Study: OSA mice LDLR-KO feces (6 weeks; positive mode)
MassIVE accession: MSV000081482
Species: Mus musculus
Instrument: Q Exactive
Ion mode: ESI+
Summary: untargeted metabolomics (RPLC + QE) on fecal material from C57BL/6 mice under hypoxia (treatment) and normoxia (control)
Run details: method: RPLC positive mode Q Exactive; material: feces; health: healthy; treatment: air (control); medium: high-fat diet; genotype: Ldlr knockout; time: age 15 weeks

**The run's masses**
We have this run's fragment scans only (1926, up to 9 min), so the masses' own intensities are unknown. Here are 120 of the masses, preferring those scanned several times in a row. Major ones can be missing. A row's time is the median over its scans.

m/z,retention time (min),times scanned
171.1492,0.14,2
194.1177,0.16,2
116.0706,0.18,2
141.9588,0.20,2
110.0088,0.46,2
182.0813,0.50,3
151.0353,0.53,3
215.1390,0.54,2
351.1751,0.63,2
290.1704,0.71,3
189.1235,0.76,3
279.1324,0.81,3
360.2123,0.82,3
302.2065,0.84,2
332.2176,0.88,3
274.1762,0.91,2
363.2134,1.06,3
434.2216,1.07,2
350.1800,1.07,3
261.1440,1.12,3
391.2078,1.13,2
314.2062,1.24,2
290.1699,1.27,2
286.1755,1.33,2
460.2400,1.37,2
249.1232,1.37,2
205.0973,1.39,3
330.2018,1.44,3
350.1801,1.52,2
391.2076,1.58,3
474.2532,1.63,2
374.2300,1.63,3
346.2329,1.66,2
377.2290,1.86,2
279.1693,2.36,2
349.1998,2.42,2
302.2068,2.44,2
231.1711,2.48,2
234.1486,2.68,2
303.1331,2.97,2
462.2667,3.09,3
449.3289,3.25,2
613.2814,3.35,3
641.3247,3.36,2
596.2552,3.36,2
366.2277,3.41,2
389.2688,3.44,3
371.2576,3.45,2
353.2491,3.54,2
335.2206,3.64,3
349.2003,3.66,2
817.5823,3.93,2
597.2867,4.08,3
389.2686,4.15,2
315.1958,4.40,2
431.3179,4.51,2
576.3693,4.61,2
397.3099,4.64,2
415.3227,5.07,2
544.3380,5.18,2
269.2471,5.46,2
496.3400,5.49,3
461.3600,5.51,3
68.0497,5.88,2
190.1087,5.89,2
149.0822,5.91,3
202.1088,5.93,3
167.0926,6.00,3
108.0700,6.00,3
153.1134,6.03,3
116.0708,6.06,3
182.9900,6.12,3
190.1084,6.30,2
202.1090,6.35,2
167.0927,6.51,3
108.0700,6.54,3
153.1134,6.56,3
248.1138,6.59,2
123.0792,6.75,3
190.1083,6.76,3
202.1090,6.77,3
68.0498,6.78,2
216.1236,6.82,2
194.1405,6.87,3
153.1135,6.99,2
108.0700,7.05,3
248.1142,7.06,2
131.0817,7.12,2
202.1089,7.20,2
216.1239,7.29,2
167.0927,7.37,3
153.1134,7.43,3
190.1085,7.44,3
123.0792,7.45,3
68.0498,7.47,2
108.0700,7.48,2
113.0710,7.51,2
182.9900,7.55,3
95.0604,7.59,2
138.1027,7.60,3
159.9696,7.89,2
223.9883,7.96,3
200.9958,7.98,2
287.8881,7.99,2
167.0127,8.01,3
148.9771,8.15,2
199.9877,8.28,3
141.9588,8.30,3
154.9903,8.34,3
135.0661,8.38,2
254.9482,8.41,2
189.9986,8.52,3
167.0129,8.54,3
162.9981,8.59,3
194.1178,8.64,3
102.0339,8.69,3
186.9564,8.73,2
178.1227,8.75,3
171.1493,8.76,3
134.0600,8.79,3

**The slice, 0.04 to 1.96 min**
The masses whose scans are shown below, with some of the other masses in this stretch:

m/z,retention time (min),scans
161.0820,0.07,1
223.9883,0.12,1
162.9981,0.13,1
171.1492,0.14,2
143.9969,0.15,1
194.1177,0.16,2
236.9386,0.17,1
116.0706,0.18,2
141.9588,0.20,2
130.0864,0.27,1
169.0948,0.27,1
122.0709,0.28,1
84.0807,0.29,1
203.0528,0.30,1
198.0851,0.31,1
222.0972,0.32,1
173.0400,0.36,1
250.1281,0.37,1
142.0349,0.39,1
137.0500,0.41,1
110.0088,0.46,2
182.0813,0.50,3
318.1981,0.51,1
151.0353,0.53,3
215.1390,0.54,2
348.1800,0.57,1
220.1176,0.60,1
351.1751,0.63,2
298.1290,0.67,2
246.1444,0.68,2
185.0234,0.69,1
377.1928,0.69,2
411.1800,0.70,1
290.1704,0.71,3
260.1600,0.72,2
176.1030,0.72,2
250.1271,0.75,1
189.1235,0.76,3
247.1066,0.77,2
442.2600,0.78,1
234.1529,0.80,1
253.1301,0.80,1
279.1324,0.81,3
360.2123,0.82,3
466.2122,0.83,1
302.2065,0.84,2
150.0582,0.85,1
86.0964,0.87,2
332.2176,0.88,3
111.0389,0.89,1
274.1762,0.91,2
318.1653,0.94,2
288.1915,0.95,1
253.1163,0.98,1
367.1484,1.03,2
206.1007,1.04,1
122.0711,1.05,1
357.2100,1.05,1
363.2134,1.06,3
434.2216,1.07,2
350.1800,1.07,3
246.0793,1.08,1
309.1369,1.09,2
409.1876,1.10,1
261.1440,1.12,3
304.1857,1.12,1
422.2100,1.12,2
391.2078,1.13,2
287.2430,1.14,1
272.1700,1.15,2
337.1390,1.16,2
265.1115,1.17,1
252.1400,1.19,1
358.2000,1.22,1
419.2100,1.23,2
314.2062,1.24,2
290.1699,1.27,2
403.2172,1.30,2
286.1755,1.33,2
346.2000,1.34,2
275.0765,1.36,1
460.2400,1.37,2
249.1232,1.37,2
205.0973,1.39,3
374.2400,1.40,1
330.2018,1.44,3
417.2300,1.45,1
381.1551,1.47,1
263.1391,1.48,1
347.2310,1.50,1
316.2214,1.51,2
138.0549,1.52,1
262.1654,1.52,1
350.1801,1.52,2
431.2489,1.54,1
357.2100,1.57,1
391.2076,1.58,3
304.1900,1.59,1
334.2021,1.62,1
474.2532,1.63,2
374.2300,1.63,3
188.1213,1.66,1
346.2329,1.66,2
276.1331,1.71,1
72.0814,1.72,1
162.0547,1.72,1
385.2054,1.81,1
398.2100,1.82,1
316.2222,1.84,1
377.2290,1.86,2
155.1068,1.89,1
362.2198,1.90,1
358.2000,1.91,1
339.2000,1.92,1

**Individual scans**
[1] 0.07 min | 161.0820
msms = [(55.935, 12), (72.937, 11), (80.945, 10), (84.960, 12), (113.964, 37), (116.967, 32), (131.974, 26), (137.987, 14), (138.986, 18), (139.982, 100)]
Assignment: Reads as inorganic or metal-containing ion.

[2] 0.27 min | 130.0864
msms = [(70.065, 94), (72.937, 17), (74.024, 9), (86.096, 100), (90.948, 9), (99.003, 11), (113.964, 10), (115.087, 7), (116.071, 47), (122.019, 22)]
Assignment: Composition C6H12NO2+; not identified further.
Peak assignments: 70.065: C4H8N+ (C2H4O2 lost); 74.024: C2H4NO2+ (C4H8 lost); 86.096: C5H12N+ (CO2 lost); 116.071: C5H10NO2+ (CH2 lost)

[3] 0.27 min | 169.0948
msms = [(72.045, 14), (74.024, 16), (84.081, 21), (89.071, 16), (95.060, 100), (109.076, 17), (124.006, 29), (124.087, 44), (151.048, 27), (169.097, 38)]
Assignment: Likely formula C8H12N2O2 ([M+H]+, ion C8H13N2O2+).
Peak assignments: 72.045: C3H6NO+ (C5H7NO lost); 74.024: C2H4NO2+ (C6H9N lost); 84.081: C5H10N+ (C3H3NO2 lost); 89.071: C3H9N2O+ (C5H4O lost); 95.060: C5H7N2+ (C3H6O2 lost); 109.076: C6H9N2+ (C2H4O2 lost); 169.097: C8H13N2O2+ precursor

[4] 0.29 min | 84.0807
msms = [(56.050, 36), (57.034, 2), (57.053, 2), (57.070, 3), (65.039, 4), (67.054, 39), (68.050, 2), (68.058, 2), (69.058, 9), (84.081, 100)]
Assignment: Composition C5H10N+; not identified further.
Peak assignments: 56.050: C3H6N+ (C2H4 lost); 57.070: C4H9+ (HCN lost); 67.054: C5H7+ (NH3 lost); 84.081: C5H10N+ precursor

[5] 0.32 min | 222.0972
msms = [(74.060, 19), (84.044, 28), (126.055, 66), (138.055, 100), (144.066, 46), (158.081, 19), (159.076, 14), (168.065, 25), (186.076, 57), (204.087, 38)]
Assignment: Likely formula C8H15NO6 ([M+H]+, ion C8H16NO6+). Likely class: Organooxygen compounds.
Ranked candidates for C8H15NO6 [M+H]+: 0.11 N-Acetyl-D-Mannosamine, CC(=O)NC(C=O)C(O)C(O)C(O)CO; 0.10 N-acetylglucosamine, CC(=O)NC1C(O)OC(CO)C(O)C1O; 0.04 CN(C=O)C1C(O)OC(CO)C(O)C1O; 0.75 other
Peak assignments: 74.060: C3H8NO+ (C5H8O5 lost); 84.044: C4H6NO+ (C4H10O5 lost); 126.055: C6H8NO2+; 138.055: C7H8NO2+; 144.066: C6H10NO3+ (C2H6O3 lost); 158.081: C7H12NO3+ (CH2O2 + H2O lost); 168.065: C8H10NO3+ (3 H2O lost); 186.076: C8H12NO4+ (2 H2O lost); 204.087: C8H14NO5+ (H2O lost)

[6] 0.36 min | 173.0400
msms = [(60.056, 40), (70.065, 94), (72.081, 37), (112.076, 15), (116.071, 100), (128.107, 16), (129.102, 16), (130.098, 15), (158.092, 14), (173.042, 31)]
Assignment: Fragments with one fitting formula: 70.065 C4H8N+.

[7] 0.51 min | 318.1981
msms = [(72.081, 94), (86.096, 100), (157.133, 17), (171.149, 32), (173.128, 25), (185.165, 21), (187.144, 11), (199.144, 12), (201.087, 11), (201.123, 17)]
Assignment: Fragments with one fitting formula: 86.096 C5H12N+, 72.081 C4H10N+.

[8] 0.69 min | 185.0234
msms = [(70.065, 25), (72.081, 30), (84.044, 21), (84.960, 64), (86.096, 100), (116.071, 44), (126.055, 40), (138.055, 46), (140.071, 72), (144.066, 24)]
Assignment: Unknown.

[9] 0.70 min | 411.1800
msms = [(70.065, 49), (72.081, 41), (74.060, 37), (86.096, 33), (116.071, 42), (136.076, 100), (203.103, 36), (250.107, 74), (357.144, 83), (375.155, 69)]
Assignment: Fragments with one fitting formula: 116.071 C5H10NO2+, 86.096 C5H12N+, 74.060 C3H8NO+, 72.081 C4H10N+, 70.065 C4H8N+.

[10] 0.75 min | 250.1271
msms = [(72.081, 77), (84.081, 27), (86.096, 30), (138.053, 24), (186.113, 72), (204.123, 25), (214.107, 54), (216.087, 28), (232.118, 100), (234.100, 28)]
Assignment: Likely formula C10H19NO6 ([M+H]+, ion C10H20NO6+).
Ranked candidates for C10H19NO6 [M+H]+: 0.08 CC(C)C(NCC(=O)C(O)C(O)CO)C(=O)O; 0.05 Conagenin, CC(O)C(C)C(O)C(=O)NC(C)(CO)C(=O)O; 0.87 other
Peak assignments: 72.081: C4H10N+ (C6H10O6 lost); 84.081: C5H10N+ (C5H10O6 lost); 86.096: C5H12N+ (C5H8O6 lost); 186.113: C9H16NO3+ (CH2O2 + H2O lost); 204.123: C9H18NO4+ (CH2O2 lost); 214.107: C10H16NO4+ (2 H2O lost); 216.087: C9H14NO5+; 232.118: C10H18NO5+ (H2O lost)

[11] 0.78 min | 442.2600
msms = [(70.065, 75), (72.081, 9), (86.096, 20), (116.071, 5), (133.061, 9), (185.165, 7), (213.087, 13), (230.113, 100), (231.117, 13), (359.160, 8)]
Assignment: Fragments with one fitting formula: 86.096 C5H12N+, 72.081 C4H10N+, 70.065 C4H8N+.

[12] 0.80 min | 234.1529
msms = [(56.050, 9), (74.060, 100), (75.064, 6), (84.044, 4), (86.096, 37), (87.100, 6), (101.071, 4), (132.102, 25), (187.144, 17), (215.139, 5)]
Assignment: Tentatively Ile-Thr, CCC(C)C(N)C(=O)NC(C(=O)O)C(C)O or a related isomer (C10H20N2O4, [M+H]+). Likely class: Carboxylic acids and derivatives. The selected precursor is its M+1 isotope peak.

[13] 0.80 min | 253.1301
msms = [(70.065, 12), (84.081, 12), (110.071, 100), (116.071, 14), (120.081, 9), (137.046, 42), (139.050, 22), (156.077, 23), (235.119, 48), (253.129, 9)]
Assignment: Tentatively Histidylproline, NC(Cc1c[nH]cn1)C(=O)N1CCCC1C(=O)O or a related isomer (C11H16N4O3, [M+H]+).
Ranked candidates for C11H16N4O3 [M+H]+: 0.32 Histidylproline, NC(Cc1c[nH]cn1)C(=O)N1CCCC1C(=O)O; 0.09 Pro-His, O=C(O)C(Cc1cnc[nH]1)NC(=O)C1CCCN1; 0.59 other
Peak assignments: 70.065: C4H8N+ (C7H9N3O3 lost); 84.081: C5H10N+ (C6H7N3O3 lost); 110.071: C5H8N3+ (C6H9NO3 lost); 116.071: C5H10NO2+ (C6H7N3O lost); 120.081: C8H10N+ (C3H7N3O3 lost); 137.046: C5H5N4O+ (C6H12O2 lost); 139.050: C6H7N2O2+ (C5H10N2O lost); 156.077: C6H10N3O2+ (C5H7NO lost); 235.119: C11H15N4O2+ (H2O lost); 253.129: C11H17N4O3+ precursor

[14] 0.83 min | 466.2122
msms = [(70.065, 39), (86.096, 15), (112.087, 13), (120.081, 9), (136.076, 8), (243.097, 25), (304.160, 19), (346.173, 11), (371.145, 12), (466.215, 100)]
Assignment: Likely formula C17H31N5O10 ([M+H]+, ion C17H32N5O10+).
Ranked candidates for C17H31N5O10 [M+H]+: 0.10 N=C(N)NCCCC(NCC(=O)C(O)C(O)C(O)CO)C(=O)NC(CCC(=O)O)C(=O)O (in silico); 0.07 NC(N)=NCCCC(NCC1(O)OCC(O)C(O)C1O)C(=O)NC(CCC(=O)O)C(=O)O (in silico); 0.83 other
Peak assignments: 70.065: C4H8N+; 86.096: C5H12N+; 112.087: C5H10N3+; 120.081: C8H10N+; 136.076: C8H10NO+; 243.097: C10H15N2O5+; 304.160: C11H22N5O5+ (C6H10O5 lost); 371.145: C16H23N2O8+; 466.215: C17H32N5O10+ precursor

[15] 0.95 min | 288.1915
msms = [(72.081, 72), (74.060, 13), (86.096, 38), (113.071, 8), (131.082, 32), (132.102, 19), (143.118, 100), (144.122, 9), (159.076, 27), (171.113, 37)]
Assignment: Likely formula C13H25N3O4 ([M+H]+, ion C13H26N3O4+).
Ranked candidates for C13H25N3O4 [M+H]+: 0.35 Ala-Val-Val, CC(N)C(=O)NC(C(=O)NC(C(=O)O)C(C)C)C(C)C; 0.04 Val-Ala-Val, CC(NC(=O)C(N)C(C)C)C(=O)NC(C(=O)O)C(C)C; 0.61 other
Peak assignments: 72.081: C4H10N+; 74.060: C3H8NO+; 86.096: C5H12N+; 113.071: C5H9N2O+ (C8H17NO3 lost); 131.082: C5H11N2O2+ (C8H15NO2 lost); 132.102: C6H14NO2+ (C7H12N2O2 lost); 143.118: C7H15N2O+ (C6H11NO3 lost); 159.076: C6H11N2O3+ (C7H15NO lost); 171.113: C8H15N2O2+ (C5H11NO2 lost)

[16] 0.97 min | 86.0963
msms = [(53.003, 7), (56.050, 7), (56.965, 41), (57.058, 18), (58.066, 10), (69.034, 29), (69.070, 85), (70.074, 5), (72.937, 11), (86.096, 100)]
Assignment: Composition C5H12N+; not identified further. Possibly formed in the source.
Peak assignments: 56.050: C3H6N+ (C2H6 lost); 58.066: C3H8N+ (C2H4 lost); 69.070: C5H9+ (NH3 lost); 86.096: C5H12N+ precursor

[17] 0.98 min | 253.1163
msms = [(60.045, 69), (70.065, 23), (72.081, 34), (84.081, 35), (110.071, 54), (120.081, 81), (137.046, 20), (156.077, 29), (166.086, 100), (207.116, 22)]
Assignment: Level 3: C12H16N2O4 | [M+H]+ | Ser-phe or isomer | NC(CO)C(=O)NC(Cc1ccccc1)C(=O)O.
Peak assignments: 60.045: C2H6NO+ (C10H11NO3 lost); 70.065: C4H8N+ (C8H9NO4 lost); 72.081: C4H10N+ (C8H7NO4 lost); 84.081: C5H10N+ (C7H7NO4 lost); 120.081: C8H10N+ (C4H7NO4 lost); 137.046: C7H7NO2+•; 166.086: C9H12NO2+ (C3H5NO2 lost)

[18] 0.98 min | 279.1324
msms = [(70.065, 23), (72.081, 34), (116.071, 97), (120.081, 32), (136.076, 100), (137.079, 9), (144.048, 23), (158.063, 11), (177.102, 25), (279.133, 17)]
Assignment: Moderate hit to tyrosyl-proline, NC(Cc1ccc(O)cc1)C(=O)N1CCCC1C(=O)O; C14H18N2O4 as [M+H]+. The formula is firmer than the structure.
Peak assignments: 70.065: C4H8N+; 72.081: C4H10N+; 116.071: C5H10NO2+ (C9H9NO2 lost); 120.081: C8H10N+ (C6H9NO4 lost); 136.076: C8H10NO+ (C6H9NO3 lost); 279.133: C14H19N2O4+ precursor

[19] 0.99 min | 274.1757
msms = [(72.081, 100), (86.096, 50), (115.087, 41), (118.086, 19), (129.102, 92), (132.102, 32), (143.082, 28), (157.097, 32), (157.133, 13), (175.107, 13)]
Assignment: Likely formula C12H23N3O4 ([M+H]+, ion C12H24N3O4+).
Peak assignments: 72.081: C4H10N+; 86.096: C5H12N+ (C7H12N2O4 lost); 115.087: C5H11N2O+ (C7H13NO3 lost); 118.086: C5H12NO2+ (C7H12N2O2 lost); 129.102: C6H13N2O+ (C6H11NO3 lost); 132.102: C6H14NO2+ (C6H10N2O2 lost); 143.082: C6H11N2O2+ (C6H13NO2 lost); 157.097: C7H13N2O2+ (C5H11NO2 lost); 157.133: C8H17N2O+ (C4H7NO3 lost); 175.107: C7H15N2O3+ (C5H9NO lost)

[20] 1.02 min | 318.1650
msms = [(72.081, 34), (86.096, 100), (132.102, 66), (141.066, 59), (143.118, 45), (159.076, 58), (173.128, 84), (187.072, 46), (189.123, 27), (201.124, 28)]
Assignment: Likely formula C13H23N3O6 ([M+H]+, ion C13H24N3O6+).
Peak assignments: 72.081: C4H10N+; 86.096: C5H12N+; 132.102: C6H14NO2+ (C7H10N2O4 lost); 141.066: C6H9N2O2+ (C7H15NO4 lost); 143.118: C7H15N2O+ (C6H9NO5 lost); 159.076: C6H11N2O3+ (C7H13NO3 lost); 173.128: C8H17N2O2+ (C5H7NO4 lost); 187.072: C7H11N2O4+ (C6H13NO2 lost); 189.123: C8H17N2O3+ (C5H7NO3 lost); 201.124: C9H17N2O3+ (C4H7NO3 lost)

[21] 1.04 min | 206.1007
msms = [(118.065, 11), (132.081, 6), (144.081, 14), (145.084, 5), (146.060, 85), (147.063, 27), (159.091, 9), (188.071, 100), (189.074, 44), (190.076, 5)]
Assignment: [M+H]+ of C11H12N2O2, probably Tryptophan, NC(Cc1c[nH]c2ccccc12)C(=O)O. The selected precursor is its M+1 isotope peak.

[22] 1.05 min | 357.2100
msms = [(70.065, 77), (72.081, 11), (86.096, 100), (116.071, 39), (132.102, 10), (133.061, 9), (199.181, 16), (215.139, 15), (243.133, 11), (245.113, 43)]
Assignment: Likely formula C16H28N4O5 ([M+H]+, ion C16H29N4O5+).
Peak assignments: 70.065: C4H8N+; 72.081: C4H10N+; 86.096: C5H12N+; 116.071: C5H10NO2+; 132.102: C6H14NO2+; 133.061: C4H9N2O3+; 199.181: C11H23N2O+ (C5H6N2O4 lost); 215.139: C10H19N2O3+ (C6H10N2O2 lost); 243.133: C11H19N2O4+ (C5H10N2O lost); 245.113: C10H17N2O5+ (C6H12N2 lost)

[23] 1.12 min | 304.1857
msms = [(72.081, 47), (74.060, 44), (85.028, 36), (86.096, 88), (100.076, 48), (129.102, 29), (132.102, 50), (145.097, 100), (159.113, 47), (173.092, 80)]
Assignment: Likely formula C13H25N3O5 ([M+H]+, ion C13H26N3O5+). Likely class: Polypeptides.
Ranked candidates for C13H25N3O5 [M+H]+: 0.26 Thr-Ala-Ile, CCC(C)C(NC(=O)C(C)NC(=O)C(N)C(C)O)C(=O)O; 0.09 Thr-Ala-Leu, CC(C)CC(NC(=O)C(C)NC(=O)C(N)C(C)O)C(=O)O; 0.65 other
Peak assignments: 72.081: C4H10N+; 74.060: C3H8NO+; 85.028: C4H5O2+; 86.096: C5H12N+; 100.076: C5H10NO+; 129.102: C6H13N2O+ (C7H13NO4 lost); 132.102: C6H14NO2+ (C7H12N2O3 lost); 145.097: C6H13N2O2+ (C7H13NO3 lost); 159.113: C7H15N2O2+ (C6H11NO3 lost); 173.092: C7H13N2O3+ (C6H13NO2 lost)

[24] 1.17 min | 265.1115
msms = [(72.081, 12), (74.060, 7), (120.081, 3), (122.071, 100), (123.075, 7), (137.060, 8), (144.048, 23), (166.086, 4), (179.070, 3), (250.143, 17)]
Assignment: Composition C12H17N4OS+; not identified further.
Peak assignments: 72.081: C4H10N+ (C8H7N3OS lost); 74.060: C3H8NO+ (C9H9N3S lost); 122.071: C6H8N3+ (C6H9NOS lost); 144.048: C6H10NOS+ (C6H7N3 lost)

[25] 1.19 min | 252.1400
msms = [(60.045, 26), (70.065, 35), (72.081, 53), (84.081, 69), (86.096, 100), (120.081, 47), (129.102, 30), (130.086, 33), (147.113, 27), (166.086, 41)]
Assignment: Fragments with one fitting formula: 120.081 C8H10N+, 86.096 C5H12N+, 84.081 C5H10N+, 72.081 C4H10N+, 70.065 C4H8N+, 60.045 C2H6NO+.

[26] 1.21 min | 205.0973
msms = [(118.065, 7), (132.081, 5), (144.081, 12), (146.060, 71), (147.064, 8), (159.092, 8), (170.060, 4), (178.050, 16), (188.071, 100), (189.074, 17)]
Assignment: [M+H]+, C11H12N2O2, NC(Cc1c[nH]c2ccccc12)C(=O)O, Tryptophan [level 2] Alternative with the same formula: O=C(O)CNCc1c[nH]c2ccccc12. Class: Indoles and derivatives.
Peak assignments: 118.065: C8H8N+ (C3H5NO2 lost); 132.081: C9H10N+ (C2H3NO2 lost); 144.081: C10H10N+ (CH3NO2 lost); 146.060: C9H8NO+ (C2H5NO lost); 159.092: C10H11N2+ (CH2O2 lost); 170.060: C11H8NO+ (H2O + NH3 lost); 188.071: C11H10NO2+ (NH3 lost)

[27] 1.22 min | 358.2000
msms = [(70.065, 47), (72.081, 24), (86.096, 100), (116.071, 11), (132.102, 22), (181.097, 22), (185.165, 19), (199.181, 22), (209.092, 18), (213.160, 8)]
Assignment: Likely formula C16H27N3O6 ([M+H]+, ion C16H28N3O6+). Likely class: Carboxylic acids and derivatives.
Ranked candidates for C16H27N3O6 [M+H]+: 0.12 Pro-Glu-Ile, CCC(C)C(NC(=O)C(CCC(=O)O)NC(=O)C1CCCN1)C(=O)O; 0.03 Glu-Ile-Pro, CCC(C)C(NC(=O)C(N)CCC(=O)O)C(=O)N1CCCC1C(=O)O; 0.85 other
Peak assignments: 70.065: C4H8N+; 72.081: C4H10N+; 86.096: C5H12N+; 116.071: C5H10NO2+; 132.102: C6H14NO2+; 181.097: C9H13N2O2+ (C7H15NO4 lost); 185.165: C10H21N2O+ (C6H7NO5 lost); 199.181: C11H23N2O+ (C5H5NO5 lost); 209.092: C10H13N2O3+ (C6H15NO3 lost); 213.160: C11H21N2O2+ (C5H7NO4 lost)

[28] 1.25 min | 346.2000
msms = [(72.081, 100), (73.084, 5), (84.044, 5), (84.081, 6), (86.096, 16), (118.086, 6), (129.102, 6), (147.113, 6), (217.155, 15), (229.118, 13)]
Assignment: Likely formula C15H27N3O6 ([M+H]+, ion C15H28N3O6+). Likely class: Carboxylic acids and derivatives.
Peak assignments: 72.081: C4H10N+; 84.044: C4H6NO+; 84.081: C5H10N+; 86.096: C5H12N+; 118.086: C5H12NO2+; 129.102: C6H13N2O+; 147.113: C6H15N2O2+ (C9H13NO4 lost); 217.155: C10H21N2O3+ (C5H7NO3 lost); 229.118: C10H17N2O4+ (C5H11NO2 lost)

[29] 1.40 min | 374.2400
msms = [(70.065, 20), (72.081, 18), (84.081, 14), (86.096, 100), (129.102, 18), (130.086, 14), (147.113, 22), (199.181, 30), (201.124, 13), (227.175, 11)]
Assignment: Tentative composition C16H32N5O5+.
Peak assignments: 70.065: C4H8N+; 72.081: C4H10N+; 84.081: C5H10N+; 86.096: C5H12N+; 129.102: C6H13N2O+; 130.086: C6H12NO2+; 147.113: C6H15N2O2+; 199.181: C11H23N2O+ (C5H9N3O4 lost); 201.124: C9H17N2O3+ (C7H15N3O2 lost); 227.175: C12H23N2O2+ (C4H9N3O3 lost)

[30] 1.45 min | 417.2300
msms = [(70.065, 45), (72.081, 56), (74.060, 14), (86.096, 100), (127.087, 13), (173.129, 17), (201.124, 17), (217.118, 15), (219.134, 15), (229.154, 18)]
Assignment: Fragments with one fitting formula: 86.096 C5H12N+, 74.060 C3H8NO+, 72.081 C4H10N+, 70.065 C4H8N+.

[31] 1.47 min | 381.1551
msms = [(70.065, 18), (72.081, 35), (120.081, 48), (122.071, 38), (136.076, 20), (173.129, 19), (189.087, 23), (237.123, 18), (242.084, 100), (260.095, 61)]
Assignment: Fragments with one fitting formula: 120.081 C8H10N+, 72.081 C4H10N+, 70.065 C4H8N+.

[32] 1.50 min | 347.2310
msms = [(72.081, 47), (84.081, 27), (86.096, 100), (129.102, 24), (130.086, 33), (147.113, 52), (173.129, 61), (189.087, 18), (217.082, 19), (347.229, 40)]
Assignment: Likely formula C15H30N4O5 ([M+H]+, ion C15H31N4O5+).
Peak assignments: 72.081: C4H10N+; 84.081: C5H10N+; 86.096: C5H12N+; 129.102: C6H13N2O+; 130.086: C6H12NO2+; 147.113: C6H15N2O2+; 173.129: C8H17N2O2+ (C7H14N2O3 lost); 189.087: C7H13N2O4+ (C8H18N2O lost); 217.082: C8H13N2O5+ (C7H18N2 lost); 347.229: C15H31N4O5+ precursor

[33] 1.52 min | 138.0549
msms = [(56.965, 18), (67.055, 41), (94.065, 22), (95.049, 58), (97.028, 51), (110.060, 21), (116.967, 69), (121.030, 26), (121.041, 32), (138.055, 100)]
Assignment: Tentative composition C7H8NO2+. Possibly formed in the source.
Peak assignments: 67.055: C5H7+ (C2HNO2 lost); 94.065: C6H8N+ (CO2 lost); 95.049: C6H7O+ (HNCO lost); 97.028: C5H5O2+ (C2H3N lost); 110.060: C6H8NO+ (CO lost); 138.055: C7H8NO2+ precursor

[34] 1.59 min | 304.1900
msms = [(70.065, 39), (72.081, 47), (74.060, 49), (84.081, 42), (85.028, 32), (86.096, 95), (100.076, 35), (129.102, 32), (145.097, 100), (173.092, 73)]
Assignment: Fragments with one fitting formula: 86.096 C5H12N+, 85.028 C4H5O2+, 84.081 C5H10N+, 74.060 C3H8NO+, 72.081 C4H10N+, 70.065 C4H8N+.

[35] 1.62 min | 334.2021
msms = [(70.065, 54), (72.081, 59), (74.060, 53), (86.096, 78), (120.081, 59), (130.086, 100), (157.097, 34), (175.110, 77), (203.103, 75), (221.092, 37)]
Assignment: Tentative composition C16H32NO4S+. The call may need more than this one scan.
Peak assignments: 70.065: C4H8N+; 72.081: C4H10N+; 74.060: C3H8NO+; 86.096: C5H12N+; 120.081: C8H10N+; 130.086: C6H12NO2+

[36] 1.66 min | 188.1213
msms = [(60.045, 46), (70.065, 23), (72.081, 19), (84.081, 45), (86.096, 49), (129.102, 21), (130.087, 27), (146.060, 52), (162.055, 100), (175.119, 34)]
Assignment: Fragments with one fitting formula: 86.096 C5H12N+, 84.081 C5H10N+, 72.081 C4H10N+, 70.065 C4H8N+.

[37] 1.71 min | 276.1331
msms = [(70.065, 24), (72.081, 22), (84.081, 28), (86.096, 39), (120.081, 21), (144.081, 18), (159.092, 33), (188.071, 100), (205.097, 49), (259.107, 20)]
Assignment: Likely Alanyl-tryptophan, CC(N)C(=O)NC(Cc1c[nH]c2ccccc12)C(=O)O or a close isomer (C14H17N3O3, [M+H]+). Likely class: Carboxylic acids and derivatives.
Peak assignments: 70.065: C4H8N+; 72.081: C4H10N+; 84.081: C5H10N+ (C9H8N2O3 lost); 86.096: C5H12N+ (C9H6N2O3 lost); 120.081: C8H10N+ (C6H8N2O3 lost); 144.081: C10H10N+ (C4H8N2O3 lost); 159.092: C10H11N2+ (C4H7NO3 lost); 188.071: C11H10NO2+ (C3H8N2O lost); 205.097: C11H13N2O2+ (C3H5NO lost); 259.107: C14H15N2O3+ (NH3 lost)

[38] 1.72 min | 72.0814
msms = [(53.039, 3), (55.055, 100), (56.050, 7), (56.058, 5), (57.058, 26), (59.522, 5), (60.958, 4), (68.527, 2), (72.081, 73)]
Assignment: Tentative composition C4H10N+.
Peak assignments: 55.055: C4H7+ (NH3 lost); 56.050: C3H6N+ (CH4 lost); 72.081: C4H10N+ precursor

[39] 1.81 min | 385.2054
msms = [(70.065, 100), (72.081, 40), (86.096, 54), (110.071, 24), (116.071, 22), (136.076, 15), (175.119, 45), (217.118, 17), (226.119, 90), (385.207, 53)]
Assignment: Fragments with one fitting formula: 116.071 C5H10NO2+, 86.096 C5H12N+, 72.081 C4H10N+, 70.065 C4H8N+.

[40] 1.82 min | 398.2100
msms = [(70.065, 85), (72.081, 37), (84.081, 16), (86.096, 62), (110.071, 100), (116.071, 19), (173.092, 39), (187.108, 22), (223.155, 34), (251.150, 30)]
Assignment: Fragments with one fitting formula: 116.071 C5H10NO2+, 86.096 C5H12N+, 84.081 C5H10N+, 72.081 C4H10N+, 70.065 C4H8N+. Tentative formulas, best first: C19H32N3O4S+ 0.14.

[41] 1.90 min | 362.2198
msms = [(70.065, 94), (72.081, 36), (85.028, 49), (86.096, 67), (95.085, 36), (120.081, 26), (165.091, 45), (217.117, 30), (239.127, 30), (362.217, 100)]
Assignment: Likely the lipid CAR 10:1;O3 (C17H31NO7, [M+H]+).
Peak assignments: 70.065: C4H8N+; 72.081: C4H10N+; 85.028: C4H5O2+; 86.096: C5H12N+; 95.085: C7H11+; 120.081: C8H10N+; 165.091: C10H13O2+; 362.217: C17H32NO7+ precursor

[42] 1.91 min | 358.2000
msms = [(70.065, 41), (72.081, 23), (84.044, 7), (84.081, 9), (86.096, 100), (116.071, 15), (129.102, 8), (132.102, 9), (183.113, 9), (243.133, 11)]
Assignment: Fragments with one fitting formula: 116.071 C5H10NO2+, 86.096 C5H12N+, 84.081 C5H10N+, 84.044 C4H6NO+, 72.081 C4H10N+, 70.065 C4H8N+.

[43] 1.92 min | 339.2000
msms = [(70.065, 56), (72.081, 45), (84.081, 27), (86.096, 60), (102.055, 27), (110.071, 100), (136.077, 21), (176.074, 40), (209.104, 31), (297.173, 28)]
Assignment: Fragments with one fitting formula: 102.055 C4H8NO2+, 86.096 C5H12N+, 84.081 C5H10N+, 72.081 C4H10N+, 70.065 C4H8N+.

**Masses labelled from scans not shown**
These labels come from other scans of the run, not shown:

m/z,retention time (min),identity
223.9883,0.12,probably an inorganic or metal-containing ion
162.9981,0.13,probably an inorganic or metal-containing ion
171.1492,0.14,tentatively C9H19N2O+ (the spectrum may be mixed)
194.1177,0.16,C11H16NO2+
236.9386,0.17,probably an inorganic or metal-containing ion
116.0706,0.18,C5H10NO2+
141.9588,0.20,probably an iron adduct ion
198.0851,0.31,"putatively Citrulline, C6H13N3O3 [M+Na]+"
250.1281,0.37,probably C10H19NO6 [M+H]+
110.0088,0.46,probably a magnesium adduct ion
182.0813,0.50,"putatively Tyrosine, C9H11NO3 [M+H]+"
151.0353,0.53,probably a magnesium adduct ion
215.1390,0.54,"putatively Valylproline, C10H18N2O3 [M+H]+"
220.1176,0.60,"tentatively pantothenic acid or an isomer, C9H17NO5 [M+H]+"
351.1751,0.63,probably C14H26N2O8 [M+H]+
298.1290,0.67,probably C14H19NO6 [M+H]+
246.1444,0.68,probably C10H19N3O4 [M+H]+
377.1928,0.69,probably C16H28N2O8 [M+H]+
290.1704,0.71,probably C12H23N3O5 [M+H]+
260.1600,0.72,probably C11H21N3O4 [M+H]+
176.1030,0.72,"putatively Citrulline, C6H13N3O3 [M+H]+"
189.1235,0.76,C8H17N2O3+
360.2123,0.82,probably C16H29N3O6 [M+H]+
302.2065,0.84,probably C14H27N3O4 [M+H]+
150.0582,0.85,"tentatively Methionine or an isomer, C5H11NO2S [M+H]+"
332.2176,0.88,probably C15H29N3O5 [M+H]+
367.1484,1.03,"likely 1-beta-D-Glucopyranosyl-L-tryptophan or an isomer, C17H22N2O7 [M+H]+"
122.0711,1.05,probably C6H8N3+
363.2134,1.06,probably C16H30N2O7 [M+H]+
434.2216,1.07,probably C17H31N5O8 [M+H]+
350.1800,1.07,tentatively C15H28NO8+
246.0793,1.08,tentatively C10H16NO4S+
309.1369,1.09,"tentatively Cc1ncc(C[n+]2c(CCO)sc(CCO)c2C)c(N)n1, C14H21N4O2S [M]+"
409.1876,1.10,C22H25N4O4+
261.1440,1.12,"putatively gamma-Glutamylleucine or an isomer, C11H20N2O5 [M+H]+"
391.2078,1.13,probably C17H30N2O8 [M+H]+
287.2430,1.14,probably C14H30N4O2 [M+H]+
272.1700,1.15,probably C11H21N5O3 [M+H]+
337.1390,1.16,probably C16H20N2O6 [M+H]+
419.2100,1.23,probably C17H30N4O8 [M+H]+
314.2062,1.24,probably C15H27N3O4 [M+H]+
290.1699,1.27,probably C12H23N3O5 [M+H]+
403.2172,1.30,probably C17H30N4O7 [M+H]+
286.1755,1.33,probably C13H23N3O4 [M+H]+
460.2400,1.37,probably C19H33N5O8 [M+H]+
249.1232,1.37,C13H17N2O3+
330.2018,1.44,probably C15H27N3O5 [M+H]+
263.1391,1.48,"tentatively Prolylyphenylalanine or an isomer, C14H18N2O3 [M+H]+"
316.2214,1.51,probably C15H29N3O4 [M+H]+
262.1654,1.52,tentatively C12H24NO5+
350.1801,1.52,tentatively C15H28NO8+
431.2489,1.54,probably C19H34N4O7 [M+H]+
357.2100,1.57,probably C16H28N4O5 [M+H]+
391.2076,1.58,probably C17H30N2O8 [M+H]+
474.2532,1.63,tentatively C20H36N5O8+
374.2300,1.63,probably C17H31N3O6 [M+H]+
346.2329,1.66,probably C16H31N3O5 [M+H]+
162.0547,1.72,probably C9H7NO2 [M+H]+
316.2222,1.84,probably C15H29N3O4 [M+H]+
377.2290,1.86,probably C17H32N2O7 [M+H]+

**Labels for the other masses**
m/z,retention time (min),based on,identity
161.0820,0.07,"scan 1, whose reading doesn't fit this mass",no label
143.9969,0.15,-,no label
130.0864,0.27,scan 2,C6H12NO2+
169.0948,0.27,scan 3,probably C8H12N2O2 [M+H]+
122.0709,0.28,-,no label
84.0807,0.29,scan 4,C5H10N+
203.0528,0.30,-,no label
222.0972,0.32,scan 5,probably C8H15NO6 [M+H]+
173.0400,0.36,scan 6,no label
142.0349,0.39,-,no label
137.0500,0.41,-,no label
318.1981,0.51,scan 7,no label
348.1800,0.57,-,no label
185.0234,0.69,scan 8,no label
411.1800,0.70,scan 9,no label
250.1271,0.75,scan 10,probably C10H19NO6 [M+H]+
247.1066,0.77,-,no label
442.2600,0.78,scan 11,no label
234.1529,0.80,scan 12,perhaps an isotope peak of C10H21N2O4+
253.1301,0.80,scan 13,"tentatively Histidylproline or an isomer, C11H16N4O3 [M+H]+"
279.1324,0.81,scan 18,"tentatively tyrosyl-proline or an isomer, C14H18N2O4 [M+H]+"
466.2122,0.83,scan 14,probably C17H31N5O10 [M+H]+
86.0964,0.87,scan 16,C5H12N+
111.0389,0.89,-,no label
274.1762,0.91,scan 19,probably C12H23N3O4 [M+H]+
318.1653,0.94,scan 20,probably C13H23N3O6 [M+H]+
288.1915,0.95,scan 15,probably C13H25N3O4 [M+H]+
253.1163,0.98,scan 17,"tentatively Ser-phe or an isomer, C12H16N2O4 [M+H]+"
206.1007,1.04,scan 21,perhaps an isotope peak of C11H13N2O2+
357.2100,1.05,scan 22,probably C16H28N4O5 [M+H]+
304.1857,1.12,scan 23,probably C13H25N3O5 [M+H]+
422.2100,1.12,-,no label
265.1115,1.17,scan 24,C12H17N4OS+
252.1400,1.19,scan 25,no label
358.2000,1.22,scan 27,probably C16H27N3O6 [M+H]+
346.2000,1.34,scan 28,probably C15H27N3O6 [M+H]+
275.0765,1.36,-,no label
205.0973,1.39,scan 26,"putatively Tryptophan or an isomer, C11H12N2O2 [M+H]+"
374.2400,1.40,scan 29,tentatively C16H32N5O5+
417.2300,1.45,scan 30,no label
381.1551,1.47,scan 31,no label
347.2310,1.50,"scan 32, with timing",probably [M+NH4]+ of the molecule that gives 330.2018 (C15H27N3O5)
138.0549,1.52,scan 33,tentatively C7H8NO2+
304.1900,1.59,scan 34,no label
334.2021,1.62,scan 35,tentatively C16H32NO4S+
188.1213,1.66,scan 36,no label
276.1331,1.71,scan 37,"likely Alanyl-tryptophan or an isomer, C14H17N3O3 [M+H]+"
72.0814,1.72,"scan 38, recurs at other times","tentatively C4H10N+ (perhaps background, or a peak's tail)"
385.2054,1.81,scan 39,no label
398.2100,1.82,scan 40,no label
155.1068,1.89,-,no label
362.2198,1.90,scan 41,"likely CAR 10:1;O3, C17H31NO7 [M+H]+"
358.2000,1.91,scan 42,no label
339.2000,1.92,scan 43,no label

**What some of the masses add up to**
- At 1.44 min, 2 masses probably come from one molecule, C15H27N3O5: 330.2018 [M+H]+ and 347.2310 [M+NH4]+.